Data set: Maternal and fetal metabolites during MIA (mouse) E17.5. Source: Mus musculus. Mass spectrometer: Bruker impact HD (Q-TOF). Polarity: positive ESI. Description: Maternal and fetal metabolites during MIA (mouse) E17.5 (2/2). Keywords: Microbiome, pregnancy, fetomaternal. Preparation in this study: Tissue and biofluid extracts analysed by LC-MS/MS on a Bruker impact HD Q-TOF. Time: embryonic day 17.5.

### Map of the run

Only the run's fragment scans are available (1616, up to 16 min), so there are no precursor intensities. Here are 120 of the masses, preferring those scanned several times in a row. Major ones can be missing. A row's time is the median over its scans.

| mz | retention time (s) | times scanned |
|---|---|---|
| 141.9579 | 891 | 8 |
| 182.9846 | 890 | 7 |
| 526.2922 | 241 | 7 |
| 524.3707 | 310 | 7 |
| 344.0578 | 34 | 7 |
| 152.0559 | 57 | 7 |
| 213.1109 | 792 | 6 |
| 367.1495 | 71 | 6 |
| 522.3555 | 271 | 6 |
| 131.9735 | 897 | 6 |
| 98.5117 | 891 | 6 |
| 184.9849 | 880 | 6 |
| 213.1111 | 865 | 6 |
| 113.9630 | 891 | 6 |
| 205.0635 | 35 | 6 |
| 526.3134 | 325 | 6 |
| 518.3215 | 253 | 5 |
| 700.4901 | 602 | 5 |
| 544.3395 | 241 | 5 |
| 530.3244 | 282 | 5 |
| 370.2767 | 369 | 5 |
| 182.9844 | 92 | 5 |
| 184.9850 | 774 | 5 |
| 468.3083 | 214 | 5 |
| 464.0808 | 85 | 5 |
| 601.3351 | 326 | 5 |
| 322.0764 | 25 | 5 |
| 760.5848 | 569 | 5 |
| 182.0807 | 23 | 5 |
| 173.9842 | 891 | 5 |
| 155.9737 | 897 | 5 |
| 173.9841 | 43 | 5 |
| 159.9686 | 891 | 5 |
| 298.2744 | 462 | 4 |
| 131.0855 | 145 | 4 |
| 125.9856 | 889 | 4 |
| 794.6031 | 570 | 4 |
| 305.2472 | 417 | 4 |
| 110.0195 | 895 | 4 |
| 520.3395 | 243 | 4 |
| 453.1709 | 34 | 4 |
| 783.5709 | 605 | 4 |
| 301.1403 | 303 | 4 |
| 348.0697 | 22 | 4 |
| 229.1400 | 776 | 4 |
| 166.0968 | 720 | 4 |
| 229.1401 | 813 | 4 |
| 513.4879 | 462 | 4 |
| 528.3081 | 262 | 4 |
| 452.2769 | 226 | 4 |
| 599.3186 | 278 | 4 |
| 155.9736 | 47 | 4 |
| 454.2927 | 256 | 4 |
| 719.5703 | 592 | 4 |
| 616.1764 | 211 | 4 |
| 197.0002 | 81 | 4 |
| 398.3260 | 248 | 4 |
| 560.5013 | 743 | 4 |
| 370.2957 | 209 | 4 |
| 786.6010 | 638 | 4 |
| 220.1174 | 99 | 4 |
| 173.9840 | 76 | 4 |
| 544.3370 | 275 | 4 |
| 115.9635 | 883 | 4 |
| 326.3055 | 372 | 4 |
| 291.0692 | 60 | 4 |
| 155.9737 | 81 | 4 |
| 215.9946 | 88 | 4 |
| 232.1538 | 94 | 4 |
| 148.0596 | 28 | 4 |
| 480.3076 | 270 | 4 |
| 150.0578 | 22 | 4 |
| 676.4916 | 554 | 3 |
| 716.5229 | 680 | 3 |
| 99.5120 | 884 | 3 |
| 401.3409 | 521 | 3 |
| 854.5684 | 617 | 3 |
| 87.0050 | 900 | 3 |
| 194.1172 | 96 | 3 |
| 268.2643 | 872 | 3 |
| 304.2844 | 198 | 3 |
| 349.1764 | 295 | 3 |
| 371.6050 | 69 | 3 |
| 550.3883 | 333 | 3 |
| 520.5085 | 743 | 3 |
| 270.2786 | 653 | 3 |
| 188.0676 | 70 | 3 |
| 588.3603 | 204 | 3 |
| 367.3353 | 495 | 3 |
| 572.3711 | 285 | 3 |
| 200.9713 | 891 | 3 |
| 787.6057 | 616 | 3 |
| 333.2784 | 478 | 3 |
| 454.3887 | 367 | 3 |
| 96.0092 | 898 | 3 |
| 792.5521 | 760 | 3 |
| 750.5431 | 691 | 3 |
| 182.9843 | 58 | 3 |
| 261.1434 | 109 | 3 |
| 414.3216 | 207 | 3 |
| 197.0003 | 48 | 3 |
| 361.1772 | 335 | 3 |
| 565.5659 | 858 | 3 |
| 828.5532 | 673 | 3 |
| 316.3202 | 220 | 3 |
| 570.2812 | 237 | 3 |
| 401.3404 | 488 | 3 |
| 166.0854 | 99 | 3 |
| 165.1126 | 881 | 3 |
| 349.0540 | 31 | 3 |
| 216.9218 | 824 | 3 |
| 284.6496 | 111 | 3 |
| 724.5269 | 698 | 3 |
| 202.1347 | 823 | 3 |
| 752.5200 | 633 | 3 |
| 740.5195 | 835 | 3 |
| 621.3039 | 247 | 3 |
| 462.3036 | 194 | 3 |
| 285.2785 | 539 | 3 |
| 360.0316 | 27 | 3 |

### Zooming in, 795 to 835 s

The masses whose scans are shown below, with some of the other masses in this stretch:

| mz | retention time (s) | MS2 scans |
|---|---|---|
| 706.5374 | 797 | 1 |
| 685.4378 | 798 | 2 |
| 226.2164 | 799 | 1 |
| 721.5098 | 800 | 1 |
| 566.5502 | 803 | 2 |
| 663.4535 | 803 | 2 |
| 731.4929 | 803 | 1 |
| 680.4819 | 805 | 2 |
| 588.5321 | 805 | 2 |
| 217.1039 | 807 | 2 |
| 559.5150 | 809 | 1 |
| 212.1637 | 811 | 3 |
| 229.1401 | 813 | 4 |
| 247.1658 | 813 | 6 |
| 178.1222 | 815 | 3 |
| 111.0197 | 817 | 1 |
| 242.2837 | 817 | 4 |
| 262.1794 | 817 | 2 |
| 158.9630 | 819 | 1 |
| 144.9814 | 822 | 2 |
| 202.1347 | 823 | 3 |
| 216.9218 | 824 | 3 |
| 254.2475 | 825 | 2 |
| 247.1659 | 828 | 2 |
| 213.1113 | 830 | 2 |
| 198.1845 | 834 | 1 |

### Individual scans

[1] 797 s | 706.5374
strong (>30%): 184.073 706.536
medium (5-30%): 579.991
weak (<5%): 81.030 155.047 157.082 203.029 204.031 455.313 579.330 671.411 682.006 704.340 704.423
Lipid: PC 30:0 (C38H76NO8P, [M+H]+).
Fragment ions: 706.536 C38H77NO8P+ precursor; 184.073 C5H15NO4P+

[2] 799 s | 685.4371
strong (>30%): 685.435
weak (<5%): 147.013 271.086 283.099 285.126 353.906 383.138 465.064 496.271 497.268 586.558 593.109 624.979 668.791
Ion formula probably C42H63NaO4P+. Another ion of the same compound would help confirm this.

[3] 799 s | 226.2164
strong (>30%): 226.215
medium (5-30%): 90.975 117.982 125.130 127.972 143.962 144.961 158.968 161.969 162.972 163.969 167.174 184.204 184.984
Ion formula probably C14H28NO+. The call may need more than this one scan. Much of the strong signal is not assigned to this ion.

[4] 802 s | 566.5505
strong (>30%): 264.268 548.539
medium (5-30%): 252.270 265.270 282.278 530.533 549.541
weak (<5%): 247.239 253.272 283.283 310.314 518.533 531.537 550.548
Cer 18:1;O2/18:0, C36H71NO3, [M+H]+; ceramide by its class-specific fragments.
Fragment ions: 548.539 C36H70NO2+; 282.278 C18H36NO+; 264.268 C18H34N+

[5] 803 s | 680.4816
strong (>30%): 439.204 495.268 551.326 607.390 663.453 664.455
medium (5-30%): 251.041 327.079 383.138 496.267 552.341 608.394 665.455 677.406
[M+NH4]+ of C42H63O4P; probably Tris(2,4-di-tert-butylphenyl)phosphate, CC(C)(C)c1ccc(OP(=O)(Oc2ccc(C(C)(C)C)cc2C(C)(C)C)Oc2ccc(C(C)(C)C)cc2C(C)(C)C)c(C(C)(C)C)c1 or a near isomer. (p = 0.82). Class: Organic phosphoric acids and derivatives.
Fragment ions: 663.453 C42H64O4P+; 607.390 C38H56O4P+; 551.326 C34H48O4P+; 439.204 C26H32O4P+; 383.138 C22H24O4P+
Ranked candidates for C42H63O4P [M+NH4]+: Tris(2,4-di-tert-butylphenyl)phosphate, CC(C)(C)c1ccc(OP(=O)(Oc2ccc(C(C)(C)C)cc2C(C)(C)C)Oc2ccc(C(C)(C)C)cc2C(C)(C)C)c(C(C)(C)C)c1 38%; not listed 62%

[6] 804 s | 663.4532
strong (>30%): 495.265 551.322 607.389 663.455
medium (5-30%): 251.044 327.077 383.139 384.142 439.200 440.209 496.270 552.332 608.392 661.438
Comes out with scan 5, and together they fit one molecule, C42H63O4P, as [M+NH4]+ there and [M+H]+ here. [M+H]+ of C42H63O4P; probably Tris(2,4-di-tert-butylphenyl)phosphate, CC(C)(C)c1ccc(OP(=O)(Oc2ccc(C(C)(C)C)cc2C(C)(C)C)Oc2ccc(C(C)(C)C)cc2C(C)(C)C)c(C(C)(C)C)c1 or a near isomer. (p = 0.73). Class: Organic phosphoric acids and derivatives.
Fragment ions: 663.455 C42H64O4P+ precursor; 607.389 C38H56O4P+; 552.332 C34H49O4P+•; 495.265 C30H40O4P+; 440.209 C26H33O4P+•; 439.200 C26H32O4P+; 383.139 C22H24O4P+; 327.077 C18H16O4P+
Ranked candidates for C42H63O4P [M+H]+: Tris(2,4-di-tert-butylphenyl)phosphate, CC(C)(C)c1ccc(OP(=O)(Oc2ccc(C(C)(C)C)cc2C(C)(C)C)Oc2ccc(C(C)(C)C)cc2C(C)(C)C)c(C(C)(C)C)c1 40%; not listed 60%

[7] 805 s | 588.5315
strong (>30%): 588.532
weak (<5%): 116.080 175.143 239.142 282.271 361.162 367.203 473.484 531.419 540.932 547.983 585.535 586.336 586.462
Appears at about the same time as scan 4, and the two masses fit one molecule, C36H71NO3, as [M+H]+ there and [M+Na]+ here. That would make the ion C36H71NNaO3+.

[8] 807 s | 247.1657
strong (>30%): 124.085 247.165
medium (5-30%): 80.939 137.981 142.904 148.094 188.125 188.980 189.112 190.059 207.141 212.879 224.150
Ion formula probably C11H23N2O4+. This scan alone may not settle the call.

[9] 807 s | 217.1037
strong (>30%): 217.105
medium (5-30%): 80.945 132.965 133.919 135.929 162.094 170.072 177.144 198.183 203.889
Reads as inorganic or metal-containing ion. This scan alone may not settle the call. (p = 0.78)

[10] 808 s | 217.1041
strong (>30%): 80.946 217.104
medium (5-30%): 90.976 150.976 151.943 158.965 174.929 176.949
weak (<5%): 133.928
Reads as inorganic or metal-containing ion. (p = 0.80)

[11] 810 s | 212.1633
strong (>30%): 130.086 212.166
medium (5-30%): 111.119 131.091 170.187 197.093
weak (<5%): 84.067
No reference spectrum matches. Tentative formulas, best first: C12H22NO2+ 0.16. Small ions: 130.086 C6H12NO2+.

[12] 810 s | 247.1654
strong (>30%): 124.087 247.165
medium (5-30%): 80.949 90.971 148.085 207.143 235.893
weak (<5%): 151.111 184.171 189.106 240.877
Ion formula probably C11H23N2O4+. This scan alone may not settle the call. (p = 0.75)

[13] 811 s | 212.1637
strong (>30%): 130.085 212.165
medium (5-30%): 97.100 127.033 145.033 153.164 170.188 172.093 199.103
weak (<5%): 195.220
Ion C12H22NO2+, likely [M+H]+ of C12H21NO2; structure open. This scan alone may not settle the call. (p = 0.72).
Fragment ions: 212.165 C12H22NO2+ precursor; 153.164 C11H21+; 130.085 C6H12NO2+; 97.100 C7H13+
Ranked candidates for C12H21NO2 [M+H]+: 1-(cyclohexylamino)cyclopentane-1-carboxylic acid, O=C(O)C1(NC2CCCCC2)CCCC1 25%; not listed 75%

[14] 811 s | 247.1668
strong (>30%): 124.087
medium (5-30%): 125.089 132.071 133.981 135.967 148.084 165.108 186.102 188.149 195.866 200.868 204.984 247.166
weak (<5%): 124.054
Ion formula probably C12H19N6+. This scan alone may not settle the call. (p = 0.61).
Fragment ions: 247.166 C12H19N6+ precursor; 186.102 C11H12N3+; 124.087 C6H10N3+

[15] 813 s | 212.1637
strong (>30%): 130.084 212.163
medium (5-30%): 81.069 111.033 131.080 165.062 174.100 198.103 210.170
Ion formula C12H22NO2+; adduct and structure open. This scan alone may not settle the call.

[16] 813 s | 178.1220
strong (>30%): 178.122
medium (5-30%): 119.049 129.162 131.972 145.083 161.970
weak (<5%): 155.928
Ion formula probably C11H16NO+. This scan alone may not settle the call.

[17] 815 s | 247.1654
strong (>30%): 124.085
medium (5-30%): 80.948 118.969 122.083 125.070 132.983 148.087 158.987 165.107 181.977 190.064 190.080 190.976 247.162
Ion formula probably C11H23N2O4+. This scan alone may not settle the call.

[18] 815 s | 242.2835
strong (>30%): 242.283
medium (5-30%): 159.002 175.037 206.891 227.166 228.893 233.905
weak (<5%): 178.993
Ion formula probably C16H36N+.

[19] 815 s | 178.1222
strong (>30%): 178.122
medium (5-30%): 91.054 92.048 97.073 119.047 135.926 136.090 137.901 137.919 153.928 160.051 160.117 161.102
Ion formula probably C11H16NO+. This scan alone may not settle the call.

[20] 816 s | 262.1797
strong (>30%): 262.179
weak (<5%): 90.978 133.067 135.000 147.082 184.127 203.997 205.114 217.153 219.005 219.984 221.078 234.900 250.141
Ion formula probably C16H24NO2+. This scan alone may not settle the call.

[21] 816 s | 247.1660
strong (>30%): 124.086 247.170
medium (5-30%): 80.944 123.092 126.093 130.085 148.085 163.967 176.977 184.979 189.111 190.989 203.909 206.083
Ion formula probably C11H23N2O4+. This scan alone may not settle the call.

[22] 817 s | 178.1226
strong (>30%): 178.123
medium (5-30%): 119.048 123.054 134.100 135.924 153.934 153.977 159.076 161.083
Ion formula probably C11H16NO+. This scan alone may not settle the call.

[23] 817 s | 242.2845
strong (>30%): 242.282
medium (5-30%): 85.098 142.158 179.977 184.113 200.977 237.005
Ion formula probably C16H36N+.

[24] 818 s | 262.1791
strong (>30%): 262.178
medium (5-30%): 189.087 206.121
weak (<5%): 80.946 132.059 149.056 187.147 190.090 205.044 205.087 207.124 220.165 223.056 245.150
Ion formula probably C16H24NO2+. This scan alone may not settle the call.

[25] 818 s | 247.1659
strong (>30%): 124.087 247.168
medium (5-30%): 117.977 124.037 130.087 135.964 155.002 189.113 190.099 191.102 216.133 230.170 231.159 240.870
Ion formula probably C12H19N6+. This scan alone may not settle the call. (p = 0.90).
Fragment ions: 247.168 C12H19N6+ precursor; 189.113 C10H13N4+; 124.087 C6H10N3+

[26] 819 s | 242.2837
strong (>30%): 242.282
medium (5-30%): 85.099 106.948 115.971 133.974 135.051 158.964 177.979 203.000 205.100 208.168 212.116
Ion formula probably C16H36N+.

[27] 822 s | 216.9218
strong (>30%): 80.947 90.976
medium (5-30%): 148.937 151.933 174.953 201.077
Likely salt cluster ion: C2H2O4ClNa4+. (p = 0.97)

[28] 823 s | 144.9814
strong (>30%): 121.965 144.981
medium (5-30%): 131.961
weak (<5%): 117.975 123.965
Reads as inorganic or metal-containing ion. (p = 0.80)

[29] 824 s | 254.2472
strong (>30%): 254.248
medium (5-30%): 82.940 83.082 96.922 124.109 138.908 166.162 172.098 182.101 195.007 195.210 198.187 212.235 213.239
Ion formula probably C16H32NO+. This scan alone may not settle the call.

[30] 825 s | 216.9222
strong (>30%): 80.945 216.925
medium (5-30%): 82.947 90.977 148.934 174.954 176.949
Likely salt cluster ion: C2O2ClF3Na3+. (p = 0.97)

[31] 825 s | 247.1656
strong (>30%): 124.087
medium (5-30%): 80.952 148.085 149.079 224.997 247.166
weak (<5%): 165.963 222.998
Ion formula probably C12H19N6+. This scan alone may not settle the call. (p = 0.87).
Fragment ions: 247.166 C12H19N6+ precursor; 124.087 C6H10N3+

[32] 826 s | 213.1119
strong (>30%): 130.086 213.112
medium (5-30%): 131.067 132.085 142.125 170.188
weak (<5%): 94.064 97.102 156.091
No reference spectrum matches. No confident formula. Small ions: 94.064 C6H8N+.

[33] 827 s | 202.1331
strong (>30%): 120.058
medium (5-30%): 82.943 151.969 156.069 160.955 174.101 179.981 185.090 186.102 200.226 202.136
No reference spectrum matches. No confident formula. Mass differences fit C2H4 to 174.101. Small ions: 174.101 C10H12N3+.

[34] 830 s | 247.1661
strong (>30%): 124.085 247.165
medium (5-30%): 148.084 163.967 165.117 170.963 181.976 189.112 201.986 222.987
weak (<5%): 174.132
Ion formula probably C12H19N6+. This scan alone may not settle the call. Much of the strong signal is not assigned to this ion.

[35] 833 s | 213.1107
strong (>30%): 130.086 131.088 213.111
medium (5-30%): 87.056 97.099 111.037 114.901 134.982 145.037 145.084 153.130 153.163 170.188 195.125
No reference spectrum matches. No confident formula.

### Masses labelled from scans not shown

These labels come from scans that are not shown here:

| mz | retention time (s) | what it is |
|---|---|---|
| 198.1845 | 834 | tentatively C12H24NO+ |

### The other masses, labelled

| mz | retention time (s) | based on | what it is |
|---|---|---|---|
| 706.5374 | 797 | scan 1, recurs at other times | PC 30:0, C38H76NO8P [M+H]+ (perhaps background, or a peak's tail) |
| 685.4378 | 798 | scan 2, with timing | probably [M+Na]+ of the molecule that gives 663.4535 (likely Tris(2,4-di-tert-butylphenyl)phosphate or an isomer), usually a lab contaminant |
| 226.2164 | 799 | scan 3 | tentatively C14H28NO+ (the spectrum may be mixed) |
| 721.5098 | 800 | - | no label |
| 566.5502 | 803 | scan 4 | Cer 18:1;O2/18:0, C36H71NO3 [M+H]+ |
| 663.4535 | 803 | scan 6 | likely Tris(2,4-di-tert-butylphenyl)phosphate or an isomer, C42H63O4P [M+H]+, usually a lab contaminant |
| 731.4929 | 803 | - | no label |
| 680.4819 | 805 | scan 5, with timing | probably [M+NH4]+ of the molecule that gives 663.4535 (likely Tris(2,4-di-tert-butylphenyl)phosphate or an isomer), usually a lab contaminant |
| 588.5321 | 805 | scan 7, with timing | probably [M+Na]+ of the molecule that gives 566.5502 (Cer 18:1;O2/18:0) |
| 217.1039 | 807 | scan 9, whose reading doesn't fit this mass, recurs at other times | no label (perhaps background, or a peak's tail) |
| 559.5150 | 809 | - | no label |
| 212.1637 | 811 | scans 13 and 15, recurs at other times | probably C12H21NO2 [M+H]+ (perhaps background, or a peak's tail) |
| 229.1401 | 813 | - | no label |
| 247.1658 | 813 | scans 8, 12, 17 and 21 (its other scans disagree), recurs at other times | tentatively C11H23N2O4+ (perhaps background, or a peak's tail) |
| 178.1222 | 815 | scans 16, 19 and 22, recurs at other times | tentatively C11H16NO+ (perhaps background, or a peak's tail) |
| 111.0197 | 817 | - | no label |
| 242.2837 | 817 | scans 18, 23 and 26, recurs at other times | tentatively C16H36N+ (perhaps background, or a peak's tail) |
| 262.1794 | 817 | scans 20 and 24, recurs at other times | tentatively C16H24NO2+ (perhaps background, or a peak's tail) |
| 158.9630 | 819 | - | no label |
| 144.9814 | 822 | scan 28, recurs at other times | probably an inorganic or metal-containing ion (perhaps background, or a peak's tail) |
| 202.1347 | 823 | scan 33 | no label |
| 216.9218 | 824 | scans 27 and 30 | probably a salt cluster ion |
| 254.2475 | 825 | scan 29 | tentatively C16H32NO+ |
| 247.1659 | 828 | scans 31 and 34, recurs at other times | tentatively C12H19N6+ (perhaps background, or a peak's tail) |
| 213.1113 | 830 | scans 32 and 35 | no label |

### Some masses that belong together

- At 803 s, 2 masses probably come from one molecule, Cer 18:1;O2/18:0 (C36H71NO3): 566.5502 [M+H]+ and 588.5321 [M+Na]+.
- At 803 s, 3 masses probably come from one molecule, likely Tris(2,4-di-tert-butylphenyl)phosphate or an isomer (C42H63O4P), usually a lab contaminant: 663.4535 [M+H]+, 685.4378 [M+Na]+ and 680.4819 [M+NH4]+.